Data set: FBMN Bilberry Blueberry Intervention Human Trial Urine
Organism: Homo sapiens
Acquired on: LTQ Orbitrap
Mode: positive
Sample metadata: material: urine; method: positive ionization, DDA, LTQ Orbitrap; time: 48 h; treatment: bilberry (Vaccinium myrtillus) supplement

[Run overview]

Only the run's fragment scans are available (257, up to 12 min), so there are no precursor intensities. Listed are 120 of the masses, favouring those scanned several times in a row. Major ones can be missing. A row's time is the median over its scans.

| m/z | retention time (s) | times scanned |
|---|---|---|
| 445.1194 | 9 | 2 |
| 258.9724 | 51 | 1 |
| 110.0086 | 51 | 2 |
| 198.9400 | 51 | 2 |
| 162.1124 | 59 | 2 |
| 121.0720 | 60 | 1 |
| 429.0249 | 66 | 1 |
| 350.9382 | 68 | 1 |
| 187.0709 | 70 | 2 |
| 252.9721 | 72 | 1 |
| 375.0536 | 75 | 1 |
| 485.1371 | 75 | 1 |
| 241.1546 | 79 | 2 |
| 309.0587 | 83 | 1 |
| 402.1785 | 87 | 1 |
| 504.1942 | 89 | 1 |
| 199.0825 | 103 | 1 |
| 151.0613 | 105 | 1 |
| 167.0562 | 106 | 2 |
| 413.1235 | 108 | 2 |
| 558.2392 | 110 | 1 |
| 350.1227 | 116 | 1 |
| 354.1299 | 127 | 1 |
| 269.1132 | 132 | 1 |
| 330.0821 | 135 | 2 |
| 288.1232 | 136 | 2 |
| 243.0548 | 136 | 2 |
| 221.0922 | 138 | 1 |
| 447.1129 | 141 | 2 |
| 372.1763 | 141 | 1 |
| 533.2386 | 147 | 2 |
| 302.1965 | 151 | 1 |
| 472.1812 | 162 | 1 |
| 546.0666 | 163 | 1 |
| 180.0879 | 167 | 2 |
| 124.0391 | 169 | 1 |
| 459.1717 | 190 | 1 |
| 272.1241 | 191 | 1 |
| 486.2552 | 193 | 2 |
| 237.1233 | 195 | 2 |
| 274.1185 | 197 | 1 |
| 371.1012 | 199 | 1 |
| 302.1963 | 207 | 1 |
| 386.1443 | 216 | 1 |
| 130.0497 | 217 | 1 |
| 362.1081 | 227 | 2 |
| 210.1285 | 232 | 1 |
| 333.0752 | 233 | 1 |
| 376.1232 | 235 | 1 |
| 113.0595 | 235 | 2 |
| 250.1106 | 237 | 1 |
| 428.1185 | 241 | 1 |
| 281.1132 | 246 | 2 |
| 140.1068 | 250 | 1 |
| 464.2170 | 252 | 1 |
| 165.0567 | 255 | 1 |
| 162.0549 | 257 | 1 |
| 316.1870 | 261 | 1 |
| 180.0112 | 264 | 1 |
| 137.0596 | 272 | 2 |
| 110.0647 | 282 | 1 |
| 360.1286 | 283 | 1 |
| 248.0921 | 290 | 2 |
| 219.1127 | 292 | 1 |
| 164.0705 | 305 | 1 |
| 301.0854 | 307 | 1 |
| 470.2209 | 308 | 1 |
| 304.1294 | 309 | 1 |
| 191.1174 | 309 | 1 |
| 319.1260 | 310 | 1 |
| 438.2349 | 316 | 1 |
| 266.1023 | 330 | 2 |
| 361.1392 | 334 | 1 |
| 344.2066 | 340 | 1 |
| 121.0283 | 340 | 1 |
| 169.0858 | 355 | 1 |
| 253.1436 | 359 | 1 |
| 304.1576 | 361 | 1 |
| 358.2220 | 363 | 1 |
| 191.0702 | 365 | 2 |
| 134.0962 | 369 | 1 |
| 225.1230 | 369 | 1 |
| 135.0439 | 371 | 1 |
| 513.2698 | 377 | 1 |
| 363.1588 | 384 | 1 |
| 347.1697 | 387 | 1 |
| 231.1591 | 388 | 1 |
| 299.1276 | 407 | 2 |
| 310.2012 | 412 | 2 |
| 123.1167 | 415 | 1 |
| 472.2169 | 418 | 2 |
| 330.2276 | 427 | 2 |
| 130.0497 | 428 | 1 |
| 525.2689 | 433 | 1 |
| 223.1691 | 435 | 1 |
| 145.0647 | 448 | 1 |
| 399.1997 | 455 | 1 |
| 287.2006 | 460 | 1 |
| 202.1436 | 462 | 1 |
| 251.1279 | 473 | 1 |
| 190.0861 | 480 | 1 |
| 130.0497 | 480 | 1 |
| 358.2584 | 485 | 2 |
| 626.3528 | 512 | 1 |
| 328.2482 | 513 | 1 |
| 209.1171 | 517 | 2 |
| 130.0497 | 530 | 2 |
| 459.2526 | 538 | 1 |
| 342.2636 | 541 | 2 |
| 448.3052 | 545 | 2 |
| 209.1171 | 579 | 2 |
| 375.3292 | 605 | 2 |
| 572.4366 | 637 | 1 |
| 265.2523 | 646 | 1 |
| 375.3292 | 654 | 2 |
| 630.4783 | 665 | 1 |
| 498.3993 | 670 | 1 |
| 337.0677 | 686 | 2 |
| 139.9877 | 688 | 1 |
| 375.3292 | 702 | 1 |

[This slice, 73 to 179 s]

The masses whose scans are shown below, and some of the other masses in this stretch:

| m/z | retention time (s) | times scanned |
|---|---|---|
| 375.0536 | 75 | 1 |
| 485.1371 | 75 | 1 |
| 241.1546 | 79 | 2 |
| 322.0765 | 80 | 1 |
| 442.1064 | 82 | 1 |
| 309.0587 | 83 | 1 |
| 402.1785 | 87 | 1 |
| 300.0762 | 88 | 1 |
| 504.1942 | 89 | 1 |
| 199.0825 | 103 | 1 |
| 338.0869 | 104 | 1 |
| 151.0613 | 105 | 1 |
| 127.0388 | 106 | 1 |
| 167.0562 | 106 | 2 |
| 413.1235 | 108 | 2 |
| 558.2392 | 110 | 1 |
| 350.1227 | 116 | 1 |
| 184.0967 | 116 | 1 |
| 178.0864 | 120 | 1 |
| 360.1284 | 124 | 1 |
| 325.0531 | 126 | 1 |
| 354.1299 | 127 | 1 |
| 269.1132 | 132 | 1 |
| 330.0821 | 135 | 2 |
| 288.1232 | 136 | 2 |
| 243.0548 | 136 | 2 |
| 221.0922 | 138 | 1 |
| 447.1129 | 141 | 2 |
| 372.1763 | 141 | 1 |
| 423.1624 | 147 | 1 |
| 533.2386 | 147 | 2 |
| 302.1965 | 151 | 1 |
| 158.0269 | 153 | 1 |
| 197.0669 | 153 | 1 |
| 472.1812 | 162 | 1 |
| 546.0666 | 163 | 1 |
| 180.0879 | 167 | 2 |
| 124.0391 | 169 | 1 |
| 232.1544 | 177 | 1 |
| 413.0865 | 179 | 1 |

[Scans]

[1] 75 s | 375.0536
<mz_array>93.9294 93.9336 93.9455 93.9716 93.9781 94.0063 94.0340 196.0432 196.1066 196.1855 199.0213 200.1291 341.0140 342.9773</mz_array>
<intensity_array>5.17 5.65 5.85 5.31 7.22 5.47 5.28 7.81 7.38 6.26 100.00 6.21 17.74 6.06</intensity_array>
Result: Best ion formula, uncertain: C12H16NaO12+. This scan alone may not settle the call. Estimated probability 0.79.
Peaks: m/z 199.0213 C6H8NaO6+

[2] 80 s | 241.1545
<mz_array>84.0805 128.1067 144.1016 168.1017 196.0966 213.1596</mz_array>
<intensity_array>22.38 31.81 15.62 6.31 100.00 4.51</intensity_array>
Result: The ion is C12H21N2O3+. Estimated probability 0.95.
Peaks: m/z 84.0805 C5H10N+; m/z 128.1067 C7H14NO+; m/z 144.1016 C7H14NO2+ loss of C5H7NO; m/z 168.1017 C9H14NO2+ loss of C3H7NO; m/z 196.0966 C10H14NO3+ loss of C2H7N; m/z 213.1596 C11H21N2O2+ loss of CO

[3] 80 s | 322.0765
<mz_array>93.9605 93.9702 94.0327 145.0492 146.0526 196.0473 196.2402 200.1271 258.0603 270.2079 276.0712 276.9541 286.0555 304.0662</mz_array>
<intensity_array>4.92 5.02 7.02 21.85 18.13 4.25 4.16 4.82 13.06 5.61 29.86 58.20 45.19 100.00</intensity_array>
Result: Best ion formula, uncertain: C11H16NO10+. Estimated probability 0.79. Likely class: Carboxylic acids and derivatives.
Peaks: m/z 145.0492 C6H9O4+; m/z 258.0603 C10H12NO7+ loss of CH2O2 + H2O; m/z 276.0712 C10H14NO8+ loss of CH2O2; m/z 286.0555 C11H12NO8+ loss of 2 H2O; m/z 304.0662 C11H14NO9+ loss of H2O

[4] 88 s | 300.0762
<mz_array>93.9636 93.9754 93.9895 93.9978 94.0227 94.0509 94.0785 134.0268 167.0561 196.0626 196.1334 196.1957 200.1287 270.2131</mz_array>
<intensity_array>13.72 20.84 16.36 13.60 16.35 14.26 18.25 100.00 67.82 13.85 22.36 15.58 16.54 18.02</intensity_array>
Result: Best ion formula, uncertain: C10H14N5O4S+.

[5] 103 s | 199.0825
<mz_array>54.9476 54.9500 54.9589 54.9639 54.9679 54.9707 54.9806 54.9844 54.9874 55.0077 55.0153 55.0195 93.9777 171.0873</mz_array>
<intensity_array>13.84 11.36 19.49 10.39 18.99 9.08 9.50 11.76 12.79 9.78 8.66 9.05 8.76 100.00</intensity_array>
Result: Best ion formula, uncertain: C7H11N4O3+. Estimated probability 0.57.
Chance of each structure for C7H10N4O3 [M+H]+: 6-Amino-5-formamido-1,3-dimethyluracil, Cn1c(N)c(NC=O)c(=O)n(C)c1=O, p=6%; 6-Amino-5-(N-methylformylamino)-1-methyluracil, CN(C=O)c1c(N)n(C)c(=O)[nH]c1=O, p=5%; other, p=89%
Peaks: m/z 171.0873 C6H11N4O2+ loss of CO

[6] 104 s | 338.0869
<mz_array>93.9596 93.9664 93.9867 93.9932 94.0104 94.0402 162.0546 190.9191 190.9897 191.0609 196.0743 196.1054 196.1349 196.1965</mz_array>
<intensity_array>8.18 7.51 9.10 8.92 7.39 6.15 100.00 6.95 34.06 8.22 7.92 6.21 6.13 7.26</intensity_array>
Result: Best ion formula, uncertain: C15H16NO8+. Estimated probability 0.55.
Peaks: m/z 162.0546 C9H8NO2+; m/z 196.0743 C13H10NO+

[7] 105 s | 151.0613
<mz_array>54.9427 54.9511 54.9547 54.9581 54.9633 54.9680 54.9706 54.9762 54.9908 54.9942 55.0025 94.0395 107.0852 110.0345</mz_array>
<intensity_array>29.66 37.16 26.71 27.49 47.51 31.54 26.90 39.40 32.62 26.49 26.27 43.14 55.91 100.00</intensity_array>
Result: The ion is C6H7N4O+. Some main peaks are unassigned, so the spectrum may be mixed.

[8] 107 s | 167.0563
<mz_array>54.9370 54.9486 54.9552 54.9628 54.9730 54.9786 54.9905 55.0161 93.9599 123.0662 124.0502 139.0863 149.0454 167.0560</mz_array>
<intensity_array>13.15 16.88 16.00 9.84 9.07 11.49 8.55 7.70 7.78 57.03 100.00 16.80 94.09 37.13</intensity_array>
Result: Ion C6H7N4O2+, likely [M+H]+ of C6H6N4O2; structure open. This scan alone may not settle the call. Estimated probability 0.83.
Chance of each structure for C6H6N4O2 [M+H]+: 3-Methylxanthine, Cn1c(=O)[nH]c(=O)c2[nH]cnc21, p=20%; 7-methylxanthine, Cn1cnc2nc(O)nc(O)c21, p=5%; 4-methyl-2,5-dihydro-1H-pyrazolo[3,4-d]pyrimidine-3,6-dione, Cc1[nH]c(=O)nc2[nH][nH]c(=O)c12, p=3%; other, p=72%
Peaks: m/z 123.0662 C5H7N4+ loss of CO2; m/z 124.0502 C5H6N3O+ loss of HNCO; m/z 149.0454 C6H5N4O+ loss of H2O; m/z 167.0560 precursor

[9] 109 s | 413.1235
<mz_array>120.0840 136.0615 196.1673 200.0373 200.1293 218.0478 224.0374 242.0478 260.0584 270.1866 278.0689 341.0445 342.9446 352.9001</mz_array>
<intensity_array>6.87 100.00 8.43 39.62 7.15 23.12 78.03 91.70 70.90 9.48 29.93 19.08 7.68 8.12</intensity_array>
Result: Ion C15H21N6O6S+, likely [M+H]+ of C15H20N6O6S; structure open. Estimated probability 0.96. Likely class: 5'-deoxyribonucleosides.
Chance of each structure for C15H20N6O6S [M+H]+: CC(=O)NC(CSCC1OC(n2cnc3c(N)ncnc32)C(O)C1O)C(=O)O (in silico), p=19%; other, p=81%
Peaks: m/z 120.0840 C5H14NS+; m/z 136.0615 C5H6N5+; m/z 200.0373 C8H10NO3S+; m/z 218.0478 C8H12NO4S+; m/z 224.0374 C10H10NO3S+; m/z 242.0478 C10H12NO4S+; m/z 260.0584 C10H14NO5S+

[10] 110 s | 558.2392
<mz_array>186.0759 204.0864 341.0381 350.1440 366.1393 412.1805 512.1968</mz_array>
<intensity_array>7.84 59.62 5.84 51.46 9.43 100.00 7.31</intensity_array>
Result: Ion C22H40NO15+, likely [M+H]+ of C22H39NO15; structure open. Estimated probability 0.97. Likely class: Organooxygen compounds.
Chance of each structure for C22H39NO15 [M+H]+: CCOC1OC(CO)C(OC2OC(CO)C(O)C(O)C2O)C(OC2OC(C)C(O)C(O)C2O)C1NC(C)=O, p=15%; CCOC1OC(CO)C(OC2OC(C)C(O)C(O)C2O)C(OC2OC(CO)C(O)C(O)C2O)C1NC(C)=O, p=5%; other, p=80%
Peaks: m/z 186.0759 C8H12NO4+; m/z 204.0864 C8H14NO5+; m/z 350.1440 C14H24NO9+; m/z 366.1393 C14H24NO10+; m/z 412.1805 C16H30NO11+; m/z 512.1968 C20H34NO14+ loss of C2H6O

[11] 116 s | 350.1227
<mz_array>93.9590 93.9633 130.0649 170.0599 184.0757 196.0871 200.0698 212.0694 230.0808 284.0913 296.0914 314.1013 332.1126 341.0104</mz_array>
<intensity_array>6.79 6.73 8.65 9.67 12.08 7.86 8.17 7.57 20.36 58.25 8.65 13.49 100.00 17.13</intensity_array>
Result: Best ion formula, uncertain: C17H20NO7+. This scan alone may not settle the call. Estimated probability 0.82.
Peaks: m/z 130.0649 C9H8N+; m/z 170.0599 C11H8NO+; m/z 184.0757 C12H10NO+; m/z 200.0698 C12H10NO2+; m/z 212.0694 C13H10NO2+; m/z 230.0808 C13H12NO3+; m/z 284.0913 C16H14NO4+; m/z 296.0914 C17H14NO4+ loss of 3 H2O; m/z 314.1013 C17H16NO5+ loss of 2 H2O; m/z 332.1126 C17H18NO6+ loss of H2O

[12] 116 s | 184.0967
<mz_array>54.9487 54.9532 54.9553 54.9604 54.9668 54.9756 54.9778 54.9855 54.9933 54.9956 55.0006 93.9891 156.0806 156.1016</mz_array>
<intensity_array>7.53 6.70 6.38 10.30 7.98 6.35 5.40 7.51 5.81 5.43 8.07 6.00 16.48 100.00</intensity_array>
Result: Ion C9H14NO3+, likely [M+H]+ of C9H13NO3; structure open. Estimated probability 0.80.
Peaks: m/z 156.1016 C8H14NO2+ loss of CO

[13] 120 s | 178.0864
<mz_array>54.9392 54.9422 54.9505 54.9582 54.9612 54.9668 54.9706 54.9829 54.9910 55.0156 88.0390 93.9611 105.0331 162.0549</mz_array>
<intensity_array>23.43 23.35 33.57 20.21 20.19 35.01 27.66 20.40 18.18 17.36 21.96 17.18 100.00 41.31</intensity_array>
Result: Ion C10H12NO2+, likely [M+H]+ of C10H11NO2; structure open. Some main peaks are unassigned, so the spectrum may be mixed.

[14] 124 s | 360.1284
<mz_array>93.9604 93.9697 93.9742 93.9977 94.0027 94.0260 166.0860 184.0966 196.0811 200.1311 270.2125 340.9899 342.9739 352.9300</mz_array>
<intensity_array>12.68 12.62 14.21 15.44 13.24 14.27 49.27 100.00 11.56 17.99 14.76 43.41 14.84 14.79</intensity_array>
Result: Best ion formula, uncertain: C15H22NO9+. Some main peaks are unassigned, so the spectrum may be mixed.

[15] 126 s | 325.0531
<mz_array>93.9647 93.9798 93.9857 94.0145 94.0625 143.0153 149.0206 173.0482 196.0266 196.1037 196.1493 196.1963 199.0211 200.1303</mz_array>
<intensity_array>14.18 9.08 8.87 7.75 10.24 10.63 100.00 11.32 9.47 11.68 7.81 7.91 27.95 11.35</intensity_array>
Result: Best ion formula, uncertain: C12H14NaO9+. This scan alone may not settle the call. Estimated probability 0.76.
Peaks: m/z 149.0206 C6H6NaO3+; m/z 199.0211 C6H8NaO6+

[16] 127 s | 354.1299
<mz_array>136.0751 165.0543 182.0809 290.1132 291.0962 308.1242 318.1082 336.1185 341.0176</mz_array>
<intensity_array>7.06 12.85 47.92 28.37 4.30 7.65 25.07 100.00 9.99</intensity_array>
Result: Tentatively Asp-Gly-Tyr, NC(CC(=O)O)C(=O)NCC(=O)NC(Cc1ccc(O)cc1)C(=O)O or a related isomer (C15H19N3O7, [M+H]+). Estimated probability 0.59.
Peaks: m/z 136.0751 C8H10NO+; m/z 165.0543 C9H9O3+; m/z 182.0809 C9H12NO3+; m/z 290.1132 C14H16N3O4+ loss of CH2O2 + H2O; m/z 291.0962 C14H15N2O5+ loss of CH5NO2; m/z 308.1242 C14H18N3O5+ loss of CH2O2; m/z 318.1082 C15H16N3O5+ loss of 2 H2O; m/z 336.1185 C15H18N3O6+ loss of H2O

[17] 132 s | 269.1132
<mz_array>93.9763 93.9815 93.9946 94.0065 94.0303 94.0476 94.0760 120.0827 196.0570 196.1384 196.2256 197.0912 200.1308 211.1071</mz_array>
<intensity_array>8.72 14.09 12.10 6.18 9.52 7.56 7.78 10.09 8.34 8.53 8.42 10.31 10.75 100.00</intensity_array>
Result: Best ion formula, uncertain: C12H17N2O5+. Estimated probability 0.66.
Peaks: m/z 197.0912 C9H13N2O3+ loss of C3H4O2; m/z 211.1071 C10H15N2O3+ loss of C2H2O2

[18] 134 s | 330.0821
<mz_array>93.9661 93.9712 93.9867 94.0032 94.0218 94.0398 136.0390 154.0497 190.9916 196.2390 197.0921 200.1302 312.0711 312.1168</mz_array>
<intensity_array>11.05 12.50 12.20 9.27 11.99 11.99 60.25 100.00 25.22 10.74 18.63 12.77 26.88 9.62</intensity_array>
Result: Ion C13H16NO9+, likely [M+H]+ of C13H15NO9; structure open. Estimated probability 0.91. Likely class: Organooxygen compounds.
Peaks: m/z 136.0390 C7H6NO2+; m/z 154.0497 C7H8NO3+; m/z 312.0711 C13H14NO8+ loss of H2O

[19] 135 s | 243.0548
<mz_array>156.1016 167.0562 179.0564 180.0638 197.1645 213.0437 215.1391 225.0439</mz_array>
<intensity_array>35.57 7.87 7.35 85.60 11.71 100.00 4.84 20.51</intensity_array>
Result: Best ion formula, uncertain: C8H11N4O3S+. Estimated probability 0.61.
Peaks: m/z 167.0562 C6H7N4O2+ loss of C2H4OS; m/z 179.0564 C7H7N4O2+ loss of CH4OS; m/z 180.0638 C7H8N4O2+•; m/z 213.0437 C7H9N4O2S+ loss of CH2O; m/z 225.0439 C8H9N4O2S+ loss of H2O

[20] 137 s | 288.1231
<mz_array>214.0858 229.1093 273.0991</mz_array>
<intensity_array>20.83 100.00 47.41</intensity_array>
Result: The ion is C16H18NO4+. Estimated probability 1.00.
Peaks: m/z 214.0858 C13H12NO2+ loss of C3H6O2; m/z 229.1093 C14H15NO2+•; m/z 273.0991 C15H15NO4+•

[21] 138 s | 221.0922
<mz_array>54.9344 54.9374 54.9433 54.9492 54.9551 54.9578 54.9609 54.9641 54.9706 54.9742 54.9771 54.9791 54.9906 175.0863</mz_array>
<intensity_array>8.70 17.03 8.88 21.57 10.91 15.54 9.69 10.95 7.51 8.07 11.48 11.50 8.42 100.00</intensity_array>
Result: Ion C11H13N2O3+, likely [M+H]+ of C11H12N2O3; structure open. Estimated probability 0.81.
Chance of each structure for C11H12N2O3 [M+H]+: Oxindolylalanine, NC(CC1C(=O)Nc2ccccc21)C(=O)O, p=13%; other, p=87%
Peaks: m/z 175.0863 C10H11N2O+ loss of CH2O2

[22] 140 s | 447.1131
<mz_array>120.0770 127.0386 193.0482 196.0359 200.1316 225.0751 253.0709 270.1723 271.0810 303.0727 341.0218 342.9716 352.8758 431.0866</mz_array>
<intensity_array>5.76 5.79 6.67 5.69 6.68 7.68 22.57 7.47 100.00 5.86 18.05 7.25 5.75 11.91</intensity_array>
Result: Best ion formula, uncertain: C18H23O13+. Estimated probability 0.59.
Peaks: m/z 127.0386 C6H7O3+; m/z 193.0482 C10H9O4+; m/z 225.0751 C11H13O5+; m/z 253.0709 C12H13O6+; m/z 271.0810 C12H15O7+

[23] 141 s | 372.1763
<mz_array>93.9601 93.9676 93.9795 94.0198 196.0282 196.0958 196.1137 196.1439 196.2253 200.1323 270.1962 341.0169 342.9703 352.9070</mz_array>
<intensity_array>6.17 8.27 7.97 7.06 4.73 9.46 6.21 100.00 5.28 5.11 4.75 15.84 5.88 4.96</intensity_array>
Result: Best ion formula, uncertain: C16H26N3O7+. Estimated probability 0.59.
Peaks: m/z 196.0958 C10H14NO3+; m/z 196.1439 C10H18N3O+

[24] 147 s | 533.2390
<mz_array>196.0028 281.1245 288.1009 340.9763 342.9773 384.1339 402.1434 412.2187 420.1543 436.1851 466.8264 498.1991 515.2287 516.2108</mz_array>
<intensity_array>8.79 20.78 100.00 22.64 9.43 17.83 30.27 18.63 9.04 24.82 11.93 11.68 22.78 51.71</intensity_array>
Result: Ion C21H37N6O8S+, likely [M+H]+ of C21H36N6O8S; structure open. Estimated probability 0.95. Likely class: Polypeptides.
Peaks: m/z 281.1245 C12H17N4O4+; m/z 402.1434 C15H24N5O6S+; m/z 412.2187 C18H30N5O6+; m/z 420.1543 C15H26N5O7S+; m/z 436.1851 C16H30N5O7S+ loss of C5H7NO; m/z 498.1991 C21H32N5O7S+ loss of H2O + NH3; m/z 515.2287 C21H35N6O7S+ loss of H2O; m/z 516.2108 C21H34N5O8S+ loss of NH3

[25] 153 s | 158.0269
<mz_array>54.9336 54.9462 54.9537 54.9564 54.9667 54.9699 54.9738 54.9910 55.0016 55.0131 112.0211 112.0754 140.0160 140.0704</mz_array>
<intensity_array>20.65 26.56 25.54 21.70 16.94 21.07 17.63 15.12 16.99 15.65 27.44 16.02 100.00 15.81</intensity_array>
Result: Ion C6H8NO2S+, likely [M+H]+ of C6H7NO2S; structure open. Some main peaks are unassigned, so the spectrum may be mixed.

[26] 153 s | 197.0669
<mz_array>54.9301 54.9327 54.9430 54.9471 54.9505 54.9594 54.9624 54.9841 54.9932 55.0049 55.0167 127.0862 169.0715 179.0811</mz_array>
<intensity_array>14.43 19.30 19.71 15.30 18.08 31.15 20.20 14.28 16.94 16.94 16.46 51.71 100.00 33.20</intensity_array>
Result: Ion C7H9N4O3+, likely [M+H]+ of C7H8N4O3; structure open. Some main peaks are unassigned, so the spectrum may be mixed.

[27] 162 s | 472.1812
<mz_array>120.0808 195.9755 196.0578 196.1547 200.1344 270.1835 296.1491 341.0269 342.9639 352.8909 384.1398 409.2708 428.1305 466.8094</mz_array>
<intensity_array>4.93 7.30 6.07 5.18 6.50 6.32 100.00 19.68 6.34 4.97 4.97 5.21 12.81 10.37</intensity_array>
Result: Best ion formula, uncertain: C21H30NO11+. Estimated probability 0.68.
Peaks: m/z 120.0808 C8H10N+; m/z 296.1491 C15H22NO5+; m/z 428.1305 C19H24O11+•

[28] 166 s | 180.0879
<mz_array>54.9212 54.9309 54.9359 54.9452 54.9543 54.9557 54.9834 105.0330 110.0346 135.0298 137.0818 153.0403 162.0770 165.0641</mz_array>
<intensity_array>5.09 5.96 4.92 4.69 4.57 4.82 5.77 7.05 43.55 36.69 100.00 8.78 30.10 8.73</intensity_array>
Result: [M+H]+ of C7H9N5O; best candidate, uncertain: CN(C)c1nc2nc[nH]c2c(=O)[nH]1. Estimated probability 0.59.
Chance of each structure for C7H9N5O [M+H]+: CN(C)c1nc2nc[nH]c2c(=O)[nH]1, p=59%; 6-(dimethylamino)-3,7-dihydropurin-2-one, CN(C)c1nc(=O)[nH]c2nc[nH]c12, p=4%; other, p=37%
Peaks: m/z 110.0346 C4H4N3O+ loss of C3H6N2; m/z 135.0298 C5H3N4O+ loss of C2H7N; m/z 137.0818 C6H9N4+ loss of HNCO; m/z 162.0770 C7H8N5+ loss of H2O

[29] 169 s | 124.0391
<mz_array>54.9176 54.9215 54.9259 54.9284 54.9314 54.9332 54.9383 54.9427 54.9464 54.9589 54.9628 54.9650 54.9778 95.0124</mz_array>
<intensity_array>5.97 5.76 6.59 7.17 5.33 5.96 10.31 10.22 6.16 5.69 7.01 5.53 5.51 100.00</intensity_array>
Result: The ion is C6H6NO2+. Estimated probability 0.93.
Peaks: m/z 95.0124 C5H3O2+ loss of CH3N

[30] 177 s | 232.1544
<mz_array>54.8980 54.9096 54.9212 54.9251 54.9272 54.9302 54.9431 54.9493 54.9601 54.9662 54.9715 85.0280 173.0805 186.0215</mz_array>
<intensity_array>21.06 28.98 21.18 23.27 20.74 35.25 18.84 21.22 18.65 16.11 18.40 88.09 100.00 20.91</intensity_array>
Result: The ion is C11H22NO4+. Some main peaks are unassigned, so the spectrum may be mixed.

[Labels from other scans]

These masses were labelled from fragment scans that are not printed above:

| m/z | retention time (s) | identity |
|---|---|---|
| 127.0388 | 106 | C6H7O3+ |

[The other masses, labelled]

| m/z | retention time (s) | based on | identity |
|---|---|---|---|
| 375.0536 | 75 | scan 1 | tentatively C12H16NaO12+ |
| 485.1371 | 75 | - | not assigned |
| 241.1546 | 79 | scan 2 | C12H21N2O3+ |
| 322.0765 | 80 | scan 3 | tentatively C11H16NO10+ |
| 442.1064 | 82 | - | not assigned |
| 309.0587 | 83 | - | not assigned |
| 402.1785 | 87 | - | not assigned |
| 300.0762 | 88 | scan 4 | tentatively C10H14N5O4S+ |
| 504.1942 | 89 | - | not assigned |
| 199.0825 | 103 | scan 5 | tentatively C7H11N4O3+ |
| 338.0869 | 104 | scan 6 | tentatively C15H16NO8+ |
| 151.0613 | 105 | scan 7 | probably C6H7N4O+ (the spectrum may be mixed) |
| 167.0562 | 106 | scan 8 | probably C6H6N4O2 [M+H]+ |
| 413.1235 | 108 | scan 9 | probably C15H20N6O6S [M+H]+ |
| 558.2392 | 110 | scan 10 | probably C22H39NO15 [M+H]+ |
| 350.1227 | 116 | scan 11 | tentatively C17H20NO7+ |
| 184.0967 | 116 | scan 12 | probably C9H13NO3 [M+H]+ |
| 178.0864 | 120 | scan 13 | probably C10H11NO2 [M+H]+ (the spectrum may be mixed) |
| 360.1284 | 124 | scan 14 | tentatively C15H22NO9+ (the spectrum may be mixed) |
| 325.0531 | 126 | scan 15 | tentatively C12H14NaO9+ |
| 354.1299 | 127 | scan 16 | tentatively Asp-Gly-Tyr or an isomer, C15H19N3O7 [M+H]+ |
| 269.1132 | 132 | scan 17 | tentatively C12H17N2O5+ |
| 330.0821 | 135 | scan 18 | probably C13H15NO9 [M+H]+ |
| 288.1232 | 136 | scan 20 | C16H18NO4+ |
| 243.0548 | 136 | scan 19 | tentatively C8H11N4O3S+ |
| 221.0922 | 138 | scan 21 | probably C11H12N2O3 [M+H]+ |
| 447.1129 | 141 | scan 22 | tentatively C18H23O13+ |
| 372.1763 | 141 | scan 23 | tentatively C16H26N3O7+ |
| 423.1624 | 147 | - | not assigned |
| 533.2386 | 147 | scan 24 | probably C21H36N6O8S [M+H]+ |
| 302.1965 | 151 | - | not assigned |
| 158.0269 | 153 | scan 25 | probably C6H7NO2S [M+H]+ (the spectrum may be mixed) |
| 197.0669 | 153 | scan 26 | probably C7H8N4O3 [M+H]+ (the spectrum may be mixed) |
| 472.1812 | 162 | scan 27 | tentatively C21H30NO11+ |
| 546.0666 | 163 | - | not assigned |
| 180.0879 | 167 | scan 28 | tentatively CN(C)c1nc2nc[nH]c2c(=O)[nH]1, C7H9N5O [M+H]+ |
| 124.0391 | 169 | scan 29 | C6H6NO2+ |
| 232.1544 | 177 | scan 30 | probably C11H22NO4+ (the spectrum may be mixed) |
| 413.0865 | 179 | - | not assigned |